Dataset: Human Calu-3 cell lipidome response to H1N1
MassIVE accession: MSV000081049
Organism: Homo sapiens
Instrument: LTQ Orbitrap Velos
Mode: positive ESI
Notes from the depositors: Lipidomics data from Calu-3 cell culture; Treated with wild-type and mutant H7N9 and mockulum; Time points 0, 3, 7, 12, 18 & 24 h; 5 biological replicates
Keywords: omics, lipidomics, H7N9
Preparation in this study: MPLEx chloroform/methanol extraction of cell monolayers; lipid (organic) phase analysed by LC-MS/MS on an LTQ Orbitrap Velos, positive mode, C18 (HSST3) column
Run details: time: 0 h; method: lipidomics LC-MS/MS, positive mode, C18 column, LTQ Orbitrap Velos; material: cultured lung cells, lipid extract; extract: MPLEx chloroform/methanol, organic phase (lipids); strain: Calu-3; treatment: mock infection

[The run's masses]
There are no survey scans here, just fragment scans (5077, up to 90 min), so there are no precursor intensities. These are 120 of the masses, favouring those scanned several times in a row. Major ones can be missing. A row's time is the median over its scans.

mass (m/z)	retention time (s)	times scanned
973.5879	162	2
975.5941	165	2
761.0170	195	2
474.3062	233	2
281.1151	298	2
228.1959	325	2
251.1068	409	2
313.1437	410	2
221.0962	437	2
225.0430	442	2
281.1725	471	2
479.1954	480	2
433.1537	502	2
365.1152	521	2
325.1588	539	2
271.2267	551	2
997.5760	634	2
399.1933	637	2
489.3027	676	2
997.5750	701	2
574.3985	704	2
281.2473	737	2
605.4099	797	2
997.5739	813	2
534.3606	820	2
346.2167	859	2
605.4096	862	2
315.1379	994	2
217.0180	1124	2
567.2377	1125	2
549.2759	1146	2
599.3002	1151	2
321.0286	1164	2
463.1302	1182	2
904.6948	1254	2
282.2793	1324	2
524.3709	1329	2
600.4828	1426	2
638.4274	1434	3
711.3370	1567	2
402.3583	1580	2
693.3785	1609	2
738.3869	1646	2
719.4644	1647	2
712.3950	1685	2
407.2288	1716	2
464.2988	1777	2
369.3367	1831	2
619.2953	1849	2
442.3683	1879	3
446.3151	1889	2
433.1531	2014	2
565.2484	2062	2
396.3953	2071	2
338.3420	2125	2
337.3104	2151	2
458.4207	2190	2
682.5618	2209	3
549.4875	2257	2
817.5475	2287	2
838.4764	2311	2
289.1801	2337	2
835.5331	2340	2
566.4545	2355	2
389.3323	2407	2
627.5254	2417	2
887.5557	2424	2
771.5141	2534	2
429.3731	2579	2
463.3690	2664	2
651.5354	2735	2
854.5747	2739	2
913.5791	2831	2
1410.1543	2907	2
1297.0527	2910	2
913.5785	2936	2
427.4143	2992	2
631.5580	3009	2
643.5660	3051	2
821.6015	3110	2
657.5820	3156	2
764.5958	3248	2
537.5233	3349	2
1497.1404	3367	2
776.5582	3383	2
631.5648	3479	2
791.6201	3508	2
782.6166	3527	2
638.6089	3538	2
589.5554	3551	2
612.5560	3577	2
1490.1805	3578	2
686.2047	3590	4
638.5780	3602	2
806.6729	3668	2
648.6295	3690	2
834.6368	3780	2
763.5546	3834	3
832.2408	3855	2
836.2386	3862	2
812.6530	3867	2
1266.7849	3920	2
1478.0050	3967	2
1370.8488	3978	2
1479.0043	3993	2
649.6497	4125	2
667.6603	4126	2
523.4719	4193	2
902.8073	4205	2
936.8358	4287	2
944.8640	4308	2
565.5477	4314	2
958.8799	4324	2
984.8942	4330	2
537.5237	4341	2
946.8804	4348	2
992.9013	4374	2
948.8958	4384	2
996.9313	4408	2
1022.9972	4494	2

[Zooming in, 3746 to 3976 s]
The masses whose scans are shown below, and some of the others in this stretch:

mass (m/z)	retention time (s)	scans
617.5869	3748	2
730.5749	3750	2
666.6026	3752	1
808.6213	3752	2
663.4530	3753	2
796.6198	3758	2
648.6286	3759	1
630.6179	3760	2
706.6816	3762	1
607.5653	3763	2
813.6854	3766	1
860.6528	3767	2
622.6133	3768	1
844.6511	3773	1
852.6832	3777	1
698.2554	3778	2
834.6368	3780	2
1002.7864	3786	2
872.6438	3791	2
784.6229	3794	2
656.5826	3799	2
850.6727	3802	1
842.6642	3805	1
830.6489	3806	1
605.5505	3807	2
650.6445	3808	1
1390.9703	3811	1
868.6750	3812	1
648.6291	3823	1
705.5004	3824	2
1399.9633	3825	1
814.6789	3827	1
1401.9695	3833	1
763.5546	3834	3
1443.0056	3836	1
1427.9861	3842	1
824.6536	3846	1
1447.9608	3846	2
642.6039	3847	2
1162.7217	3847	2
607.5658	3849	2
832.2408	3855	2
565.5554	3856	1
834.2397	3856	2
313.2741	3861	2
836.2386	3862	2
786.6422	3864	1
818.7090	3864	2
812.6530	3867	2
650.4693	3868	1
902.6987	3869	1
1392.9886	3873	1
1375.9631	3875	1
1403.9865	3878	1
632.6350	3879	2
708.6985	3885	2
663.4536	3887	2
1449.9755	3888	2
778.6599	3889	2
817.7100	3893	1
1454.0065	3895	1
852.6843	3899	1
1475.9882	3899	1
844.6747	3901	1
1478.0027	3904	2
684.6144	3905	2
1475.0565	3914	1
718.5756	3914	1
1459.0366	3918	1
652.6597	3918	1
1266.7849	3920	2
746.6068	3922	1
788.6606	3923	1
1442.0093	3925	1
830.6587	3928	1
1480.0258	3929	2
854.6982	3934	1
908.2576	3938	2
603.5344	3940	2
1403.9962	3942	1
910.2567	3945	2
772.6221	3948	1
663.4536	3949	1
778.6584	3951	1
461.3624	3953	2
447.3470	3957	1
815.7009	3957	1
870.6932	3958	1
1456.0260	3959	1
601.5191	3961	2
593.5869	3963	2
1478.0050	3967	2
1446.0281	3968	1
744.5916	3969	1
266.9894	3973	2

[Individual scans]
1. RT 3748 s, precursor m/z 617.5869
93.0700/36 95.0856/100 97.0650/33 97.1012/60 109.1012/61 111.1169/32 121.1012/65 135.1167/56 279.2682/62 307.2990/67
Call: Best formula C41H76O3 as [M+H]+; not identified further.
Fragment ions: 93.0700: C7H9+; 95.0856: C7H11+; 97.0650: C6H9O+; 97.1012: C7H13+; 109.1012: C8H13+; 111.1169: C8H15+; 121.1012: C9H13+; 135.1167: C10H15+; 279.2682: C19H35O+; 307.2990: C21H39O+

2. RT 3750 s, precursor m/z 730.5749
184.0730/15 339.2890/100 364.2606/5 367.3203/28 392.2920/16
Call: Composition C41H81NO7P+; not identified further.
Fragment ions: 184.0730: C5H15NO4P+; 339.2890: C21H39O3+; 364.2606: C18H39NO4P+; 367.3203: C23H43O3+; 392.2920: C20H43NO4P+

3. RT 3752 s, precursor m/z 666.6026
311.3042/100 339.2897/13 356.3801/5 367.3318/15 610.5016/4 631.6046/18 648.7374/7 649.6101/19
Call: Best ion formula, uncertain: C41H80NO5+. Some main peaks are unassigned, so the spectrum may be mixed.

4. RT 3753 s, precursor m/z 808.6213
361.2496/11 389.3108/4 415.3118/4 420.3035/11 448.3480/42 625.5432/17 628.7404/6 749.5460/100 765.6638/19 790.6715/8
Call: Tentatively the lipid PA O-44:6 (C47H83O7P, [M+NH4]+).
Fragment ions: 361.2496: C19H38O4P+; 625.5432: C41H71NO3+•; 749.5460: C44H78O7P+ (loss of C3H9N)

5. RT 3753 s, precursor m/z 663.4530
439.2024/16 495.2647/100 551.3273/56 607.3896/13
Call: Level 2: Tris(2,4-di-tert-butylphenyl)phosphate | C42H63O4P | [M+H]+ | C(C)(C)(C)c1cc(C(C)(C)C)ccc1OP(=O)(Oc1ccc(C(C)(C)C)cc1C(C)(C)C)Oc1ccc(C(C)(C)C)cc1C(C)(C)C.
Fragment ions: 439.2024: C26H32O4P+; 495.2647: C30H40O4P+ (loss of C12H24); 551.3273: C34H48O4P+ (loss of C8H16); 607.3896: C38H56O4P+ (loss of C4H8)

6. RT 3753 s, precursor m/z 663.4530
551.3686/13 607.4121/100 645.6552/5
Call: Composition C42H64O4P+; not identified further. A better scan would help confirm this.

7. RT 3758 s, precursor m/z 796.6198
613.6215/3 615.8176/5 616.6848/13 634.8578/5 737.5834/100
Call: Best ion formula, uncertain: C44H88NNaO7P+. Class: Glycerophospholipids. A better scan would help confirm this.

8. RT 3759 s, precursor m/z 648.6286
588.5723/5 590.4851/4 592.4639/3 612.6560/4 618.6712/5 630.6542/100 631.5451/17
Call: Best ion formula, uncertain: C42H82NO3+. A better scan would help confirm this. Some main peaks are unassigned, so the spectrum may be mixed.

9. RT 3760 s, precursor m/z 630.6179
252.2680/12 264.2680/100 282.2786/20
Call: Lipid: Cer 18:1;O2/24:1 (C42H81NO3, [M+H-H2O]+).
Fragment ions: 252.2680: C17H34N+; 264.2680: C18H34N+; 282.2786: C18H36NO+

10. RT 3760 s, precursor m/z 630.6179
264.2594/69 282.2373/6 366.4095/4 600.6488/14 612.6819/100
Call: Composition C42H80NO2+; not identified further. A better scan would help confirm this. Some main peaks are unassigned, so the spectrum may be mixed.

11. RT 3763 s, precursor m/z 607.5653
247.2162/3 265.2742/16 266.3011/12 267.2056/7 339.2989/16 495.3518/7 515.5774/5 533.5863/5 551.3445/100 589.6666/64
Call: Best ion formula, uncertain: C39H75O4+. A better scan would help confirm this.

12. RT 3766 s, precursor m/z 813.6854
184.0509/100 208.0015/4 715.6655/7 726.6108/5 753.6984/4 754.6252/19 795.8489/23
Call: Likely formula C47H93N2O6P ([M+H]+, ion C47H94N2O6P+). A better scan would help confirm this.
Fragment ions: 184.0509: C12H8O2+•

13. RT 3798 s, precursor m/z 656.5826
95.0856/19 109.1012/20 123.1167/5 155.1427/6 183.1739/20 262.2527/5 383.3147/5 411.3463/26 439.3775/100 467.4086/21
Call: Level 3: TG 36:0 | C39H74O6 | [M+NH4]+.
Fragment ions: 95.0856: C7H11+; 109.1012: C8H13+; 123.1167: C9H15+; 155.1427: C10H19O+; 183.1739: C12H23O+; 262.2527: C18H32N+; 383.3147: C23H43O4+; 411.3463: C25H47O4+; 439.3775: C27H51O4+; 467.4086: C29H55O4+ (loss of C10H23NO2)

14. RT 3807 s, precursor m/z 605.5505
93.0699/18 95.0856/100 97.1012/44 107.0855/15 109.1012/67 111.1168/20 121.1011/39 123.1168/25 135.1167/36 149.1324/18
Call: Likely formula C39H74O5 ([M+H-H2O]+, ion C39H73O4+). Class: Glycerolipids.
Fragment ions: 93.0699: C7H9+; 95.0856: C7H11+; 97.1012: C7H13+; 107.0855: C8H11+; 109.1012: C8H13+; 111.1168: C8H15+; 121.1011: C9H13+; 123.1168: C9H15+; 135.1167: C10H15+; 149.1324: C11H17+

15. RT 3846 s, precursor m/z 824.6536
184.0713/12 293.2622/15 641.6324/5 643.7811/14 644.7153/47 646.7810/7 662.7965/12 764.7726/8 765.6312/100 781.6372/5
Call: Best ion formula, uncertain: C48H91NO7P+. Some main peaks are unassigned, so the spectrum may be mixed.

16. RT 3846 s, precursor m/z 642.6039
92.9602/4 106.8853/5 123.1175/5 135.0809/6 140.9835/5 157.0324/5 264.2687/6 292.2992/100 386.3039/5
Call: Composition C39H80NO5+; not identified further.
Fragment ions: 123.1175: C9H15+; 135.0809: C9H11O+; 264.2687: C18H34N+; 292.2992: C20H38N+

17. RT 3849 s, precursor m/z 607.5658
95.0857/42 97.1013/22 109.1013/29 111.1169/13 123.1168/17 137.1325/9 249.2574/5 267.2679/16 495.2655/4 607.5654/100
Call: Composition C39H75O4+; not identified further. Class: Glycerolipids.
Fragment ions: 95.0857: C7H11+; 97.1013: C7H13+; 109.1013: C8H13+; 111.1169: C8H15+; 123.1168: C9H15+; 137.1325: C10H17+; 249.2574: C18H33+; 267.2679: C18H35O+; 607.5654: C39H75O4+ (precursor)

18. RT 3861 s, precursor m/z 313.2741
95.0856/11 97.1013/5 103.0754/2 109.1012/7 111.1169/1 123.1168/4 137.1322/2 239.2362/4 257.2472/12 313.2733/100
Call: Composition C19H37O3+; not identified further. Class: Glycerolipids.
Fragment ions: 95.0856: C7H11+; 97.1013: C7H13+; 103.0754: C5H11O2+; 109.1012: C8H13+; 111.1169: C8H15+; 123.1168: C9H15+ (loss of C10H22O3); 137.1322: C10H17+ (loss of C9H20O3); 239.2362: C16H31O+ (loss of C3H6O2); 257.2472: C16H33O2+ (loss of C3H4O); 313.2733: C19H37O3+ (precursor)

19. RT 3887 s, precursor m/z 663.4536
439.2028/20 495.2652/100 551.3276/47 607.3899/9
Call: Putatively Tris(2,4-di-tert-butylphenyl)phosphate (C42H63O4P, [M+H]+): CC(C)(C)c1ccc(OP(=O)(Oc2ccc(C(C)(C)C)cc2C(C)(C)C)Oc2ccc(C(C)(C)C)cc2C(C)(C)C)c(C(C)(C)C)c1.
Fragment ions: 439.2028: C26H32O4P+; 495.2652: C30H40O4P+ (loss of C12H24); 551.3276: C34H48O4P+ (loss of C8H16); 607.3899: C38H56O4P+ (loss of C4H8)

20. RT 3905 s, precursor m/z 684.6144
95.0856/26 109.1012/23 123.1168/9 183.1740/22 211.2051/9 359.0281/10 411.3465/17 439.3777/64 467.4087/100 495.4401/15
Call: triacylglycerol; TG 38:0; C41H78O6; [M+NH4]+.
Fragment ions: 95.0856: C7H11+; 109.1012: C8H13+; 123.1168: C9H15+; 183.1740: C12H23O+; 211.2051: C14H27O+; 411.3465: C25H47O4+; 439.3777: C27H51O4+; 467.4087: C29H55O4+; 495.4401: C31H59O4+ (loss of C10H23NO2)

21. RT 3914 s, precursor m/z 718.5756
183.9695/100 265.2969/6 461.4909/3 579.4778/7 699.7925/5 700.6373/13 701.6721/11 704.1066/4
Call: Best ion formula, uncertain: C40H81NO7P+. A better scan would help confirm this.

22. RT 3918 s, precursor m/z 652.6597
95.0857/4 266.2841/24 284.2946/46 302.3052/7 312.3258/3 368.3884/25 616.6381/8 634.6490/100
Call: [M+H]+ of Cer 42:0;O2, C42H85NO3; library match, given at the level the spectrum supports.
Fragment ions: 95.0857: C7H11+; 266.2841: C18H36N+; 284.2946: C18H38NO+; 302.3052: C18H40NO2+; 312.3258: C20H42NO+; 368.3884: C24H50NO+; 616.6381: C42H82NO+ (loss of 2 H2O); 634.6490: C42H84NO2+ (loss of H2O)

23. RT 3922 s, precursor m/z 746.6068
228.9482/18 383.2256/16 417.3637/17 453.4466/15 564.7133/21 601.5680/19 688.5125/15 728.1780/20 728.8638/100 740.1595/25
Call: Best ion formula, uncertain: C42H85NO7P+. A better scan would help confirm this.

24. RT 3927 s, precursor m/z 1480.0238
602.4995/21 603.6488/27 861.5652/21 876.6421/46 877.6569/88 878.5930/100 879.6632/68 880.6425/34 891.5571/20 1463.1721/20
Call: Best ion formula, uncertain: C83H149O17P2+. Another ion of the same compound would help confirm this. Some main peaks are unassigned, so the spectrum may be mixed.

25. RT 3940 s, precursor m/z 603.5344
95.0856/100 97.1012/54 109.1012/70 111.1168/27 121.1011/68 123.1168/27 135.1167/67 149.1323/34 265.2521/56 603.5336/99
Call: Likely formula C39H72O5 ([M+H-H2O]+, ion C39H71O4+). Class: Glycerolipids.
Fragment ions: 95.0856: C7H11+; 97.1012: C7H13+; 109.1012: C8H13+; 111.1168: C8H15+; 121.1011: C9H13+; 123.1168: C9H15+; 135.1167: C10H15+; 149.1323: C11H17+; 265.2521: C18H33O+; 603.5336: C39H71O4+ (precursor)

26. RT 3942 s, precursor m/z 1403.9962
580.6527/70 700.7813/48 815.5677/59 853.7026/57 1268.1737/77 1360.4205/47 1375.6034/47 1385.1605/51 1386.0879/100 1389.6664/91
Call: Best ion formula, uncertain: C77H145O17P2+. Another ion of the same compound would help confirm this. Some main peaks are unassigned, so the spectrum may be mixed.

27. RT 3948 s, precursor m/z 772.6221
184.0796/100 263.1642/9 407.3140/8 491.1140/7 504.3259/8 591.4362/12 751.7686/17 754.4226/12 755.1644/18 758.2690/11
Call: Best ion formula, uncertain: C44H87NO7P+.

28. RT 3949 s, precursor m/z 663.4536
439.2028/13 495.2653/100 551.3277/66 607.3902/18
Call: Likely Tris(2,4-di-tert-butylphenyl)phosphate, CC(C)(C)c1ccc(OP(=O)(Oc2ccc(C(C)(C)C)cc2C(C)(C)C)Oc2ccc(C(C)(C)C)cc2C(C)(C)C)c(C(C)(C)C)c1 (C42H63O4P, [M+H]+).
Possible structures for C42H63O4P [M+H]+ (probability): 80% Tris(2,4-di-tert-butylphenyl)phosphate, CC(C)(C)c1ccc(OP(=O)(Oc2ccc(C(C)(C)C)cc2C(C)(C)C)Oc2ccc(C(C)(C)C)cc2C(C)(C)C)c(C(C)(C)C)c1; 4% tris(3,5-ditert-butylphenyl) phosphate, CC(C)(C)c1cc(OP(=O)(Oc2cc(C(C)(C)C)cc(C(C)(C)C)c2)Oc2cc(C(C)(C)C)cc(C(C)(C)C)c2)cc(C(C)(C)C)c1; 16% none of these
Fragment ions: 439.2028: C26H32O4P+; 495.2653: C30H40O4P+ (loss of C12H24); 551.3277: C34H48O4P+ (loss of C8H16); 607.3902: C38H56O4P+ (loss of C4H8)

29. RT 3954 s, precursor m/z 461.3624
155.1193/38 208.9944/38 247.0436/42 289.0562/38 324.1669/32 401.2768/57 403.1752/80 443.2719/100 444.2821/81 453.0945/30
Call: Best ion formula, uncertain: C29H49O4+.

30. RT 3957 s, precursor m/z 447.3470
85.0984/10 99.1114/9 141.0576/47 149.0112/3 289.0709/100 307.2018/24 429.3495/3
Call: Best ion formula, uncertain: C28H47O4+. A better scan would help confirm this. Some main peaks are unassigned, so the spectrum may be mixed.

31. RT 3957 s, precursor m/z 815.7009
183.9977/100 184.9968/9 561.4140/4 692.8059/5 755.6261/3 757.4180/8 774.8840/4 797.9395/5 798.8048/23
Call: Best ion formula, uncertain: C47H96N2O6P+. Some main peaks are unassigned, so the spectrum may be mixed.

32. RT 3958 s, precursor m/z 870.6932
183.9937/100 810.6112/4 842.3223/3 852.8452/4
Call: Tentatively the lipid PC 42:2 (C50H96NO8P, [M+H]+). A better scan would help confirm this.

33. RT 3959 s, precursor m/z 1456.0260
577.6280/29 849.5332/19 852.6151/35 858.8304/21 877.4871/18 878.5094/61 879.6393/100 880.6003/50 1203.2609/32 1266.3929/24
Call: Best ion formula, uncertain: C81H149O17P2+. Another ion of the same compound would help confirm this. Some main peaks are unassigned, so the spectrum may be mixed.

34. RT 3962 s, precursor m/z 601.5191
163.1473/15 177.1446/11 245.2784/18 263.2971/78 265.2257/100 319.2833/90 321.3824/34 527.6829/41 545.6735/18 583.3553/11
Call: Best ion formula, uncertain: C39H69O4+.

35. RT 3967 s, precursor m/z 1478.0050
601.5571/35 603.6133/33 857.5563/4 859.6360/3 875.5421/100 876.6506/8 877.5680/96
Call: Best ion formula, uncertain: C81H148NaO17P2+. A better scan would help confirm this. Some main peaks are unassigned, so the spectrum may be mixed.

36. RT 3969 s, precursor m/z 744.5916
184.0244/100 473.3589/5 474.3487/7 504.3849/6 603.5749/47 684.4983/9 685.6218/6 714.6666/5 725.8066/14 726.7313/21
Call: Best ion formula, uncertain: C42H83NO7P+.

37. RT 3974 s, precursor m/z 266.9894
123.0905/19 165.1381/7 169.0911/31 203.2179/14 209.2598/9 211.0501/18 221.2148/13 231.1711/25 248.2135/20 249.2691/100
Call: Reads as inorganic or metal-containing ion. A better scan would help confirm this.

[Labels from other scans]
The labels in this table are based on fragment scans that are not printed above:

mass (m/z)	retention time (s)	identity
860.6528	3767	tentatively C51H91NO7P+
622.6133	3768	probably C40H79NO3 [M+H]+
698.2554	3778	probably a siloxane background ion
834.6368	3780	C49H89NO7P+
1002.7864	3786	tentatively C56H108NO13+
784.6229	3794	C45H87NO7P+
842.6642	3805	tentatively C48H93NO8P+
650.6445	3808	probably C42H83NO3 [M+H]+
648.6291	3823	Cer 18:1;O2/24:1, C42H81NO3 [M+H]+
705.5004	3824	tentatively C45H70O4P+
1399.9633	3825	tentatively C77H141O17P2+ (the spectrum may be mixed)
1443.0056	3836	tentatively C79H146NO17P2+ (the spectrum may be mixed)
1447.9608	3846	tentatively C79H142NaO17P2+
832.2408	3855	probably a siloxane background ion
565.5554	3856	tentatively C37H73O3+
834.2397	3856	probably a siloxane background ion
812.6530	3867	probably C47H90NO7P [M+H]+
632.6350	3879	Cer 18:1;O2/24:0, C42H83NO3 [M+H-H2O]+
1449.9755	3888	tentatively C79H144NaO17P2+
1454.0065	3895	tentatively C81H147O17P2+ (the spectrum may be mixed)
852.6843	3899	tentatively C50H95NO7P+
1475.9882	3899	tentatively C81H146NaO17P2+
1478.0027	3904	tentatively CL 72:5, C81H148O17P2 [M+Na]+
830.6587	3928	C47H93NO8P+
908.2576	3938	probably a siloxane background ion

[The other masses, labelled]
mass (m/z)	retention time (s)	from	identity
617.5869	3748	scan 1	probably C41H76O3 [M+H]+
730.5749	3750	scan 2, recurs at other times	C41H81NO7P+ (perhaps background, or a peak's tail)
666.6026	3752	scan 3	tentatively C41H80NO5+ (the spectrum may be mixed)
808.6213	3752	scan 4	tentatively PA O-44:6, C47H83O7P [M+NH4]+
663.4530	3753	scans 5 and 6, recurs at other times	putatively Tris(2,4-di-tert-butylphenyl)phosphate, C42H63O4P [M+H]+, usually a lab contaminant (perhaps background, or a peak's tail)
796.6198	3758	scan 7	tentatively C44H88NNaO7P+
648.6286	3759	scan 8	tentatively C42H82NO3+ (the spectrum may be mixed)
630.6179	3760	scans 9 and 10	Cer 18:1;O2/24:1, C42H81NO3 [M+H-H2O]+
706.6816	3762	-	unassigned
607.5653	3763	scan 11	tentatively C39H75O4+
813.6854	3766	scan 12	probably C47H93N2O6P [M+H]+
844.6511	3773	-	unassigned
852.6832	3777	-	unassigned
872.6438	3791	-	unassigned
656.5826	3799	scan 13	TG 36:0, C39H74O6 [M+NH4]+
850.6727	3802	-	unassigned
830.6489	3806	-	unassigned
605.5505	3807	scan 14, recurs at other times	probably C39H74O5 [M+H-H2O]+ (perhaps background, or a peak's tail)
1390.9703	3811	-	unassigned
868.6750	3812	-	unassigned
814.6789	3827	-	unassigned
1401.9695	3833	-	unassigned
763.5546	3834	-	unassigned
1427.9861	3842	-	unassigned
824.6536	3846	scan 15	tentatively C48H91NO7P+ (the spectrum may be mixed)
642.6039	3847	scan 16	C39H80NO5+
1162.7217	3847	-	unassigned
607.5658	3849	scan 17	C39H75O4+
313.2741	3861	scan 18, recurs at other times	C19H37O3+ (perhaps background, or a peak's tail)
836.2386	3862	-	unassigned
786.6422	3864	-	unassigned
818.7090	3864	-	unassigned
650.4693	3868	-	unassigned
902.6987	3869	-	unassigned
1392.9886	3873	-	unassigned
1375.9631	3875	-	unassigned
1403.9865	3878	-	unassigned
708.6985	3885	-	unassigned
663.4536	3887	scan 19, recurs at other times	putatively Tris(2,4-di-tert-butylphenyl)phosphate, C42H63O4P [M+H]+, usually a lab contaminant (perhaps background, or a peak's tail)
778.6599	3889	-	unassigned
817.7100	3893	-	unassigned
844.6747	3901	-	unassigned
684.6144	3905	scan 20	TG 38:0, C41H78O6 [M+NH4]+
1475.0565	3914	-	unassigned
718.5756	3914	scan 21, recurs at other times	tentatively C40H81NO7P+ (perhaps background, or a peak's tail)
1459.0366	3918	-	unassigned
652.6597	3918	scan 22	putatively Cer 42:0;O2, C42H85NO3 [M+H]+
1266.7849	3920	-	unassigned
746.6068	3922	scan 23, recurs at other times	tentatively C42H85NO7P+ (perhaps background, or a peak's tail)
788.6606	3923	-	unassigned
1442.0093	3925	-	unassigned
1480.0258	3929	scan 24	tentatively C83H149O17P2+ (the spectrum may be mixed)
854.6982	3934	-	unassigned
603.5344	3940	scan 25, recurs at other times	probably C39H72O5 [M+H-H2O]+ (perhaps background, or a peak's tail)
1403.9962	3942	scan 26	tentatively C77H145O17P2+ (the spectrum may be mixed)
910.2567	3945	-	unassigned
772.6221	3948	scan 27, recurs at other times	tentatively C44H87NO7P+ (perhaps background, or a peak's tail)
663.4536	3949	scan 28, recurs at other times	likely Tris(2,4-di-tert-butylphenyl)phosphate, C42H63O4P [M+H]+, usually a lab contaminant (perhaps background, or a peak's tail)
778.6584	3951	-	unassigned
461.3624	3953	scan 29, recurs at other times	tentatively C29H49O4+ (perhaps background, or a peak's tail)
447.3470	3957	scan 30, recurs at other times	tentatively C28H47O4+ (the spectrum may be mixed) (perhaps background, or a peak's tail)
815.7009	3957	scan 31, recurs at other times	tentatively C47H96N2O6P+ (the spectrum may be mixed) (perhaps background, or a peak's tail)
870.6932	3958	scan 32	tentatively PC 42:2, C50H96NO8P [M+H]+
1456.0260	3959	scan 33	tentatively C81H149O17P2+ (the spectrum may be mixed)
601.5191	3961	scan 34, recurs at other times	tentatively C39H69O4+ (perhaps background, or a peak's tail)
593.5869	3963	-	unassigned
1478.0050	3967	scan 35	tentatively C81H148NaO17P2+ (the spectrum may be mixed)
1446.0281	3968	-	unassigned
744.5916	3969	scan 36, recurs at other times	tentatively C42H83NO7P+ (perhaps background, or a peak's tail)
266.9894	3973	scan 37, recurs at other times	probably an inorganic or metal-containing ion (perhaps background, or a peak's tail)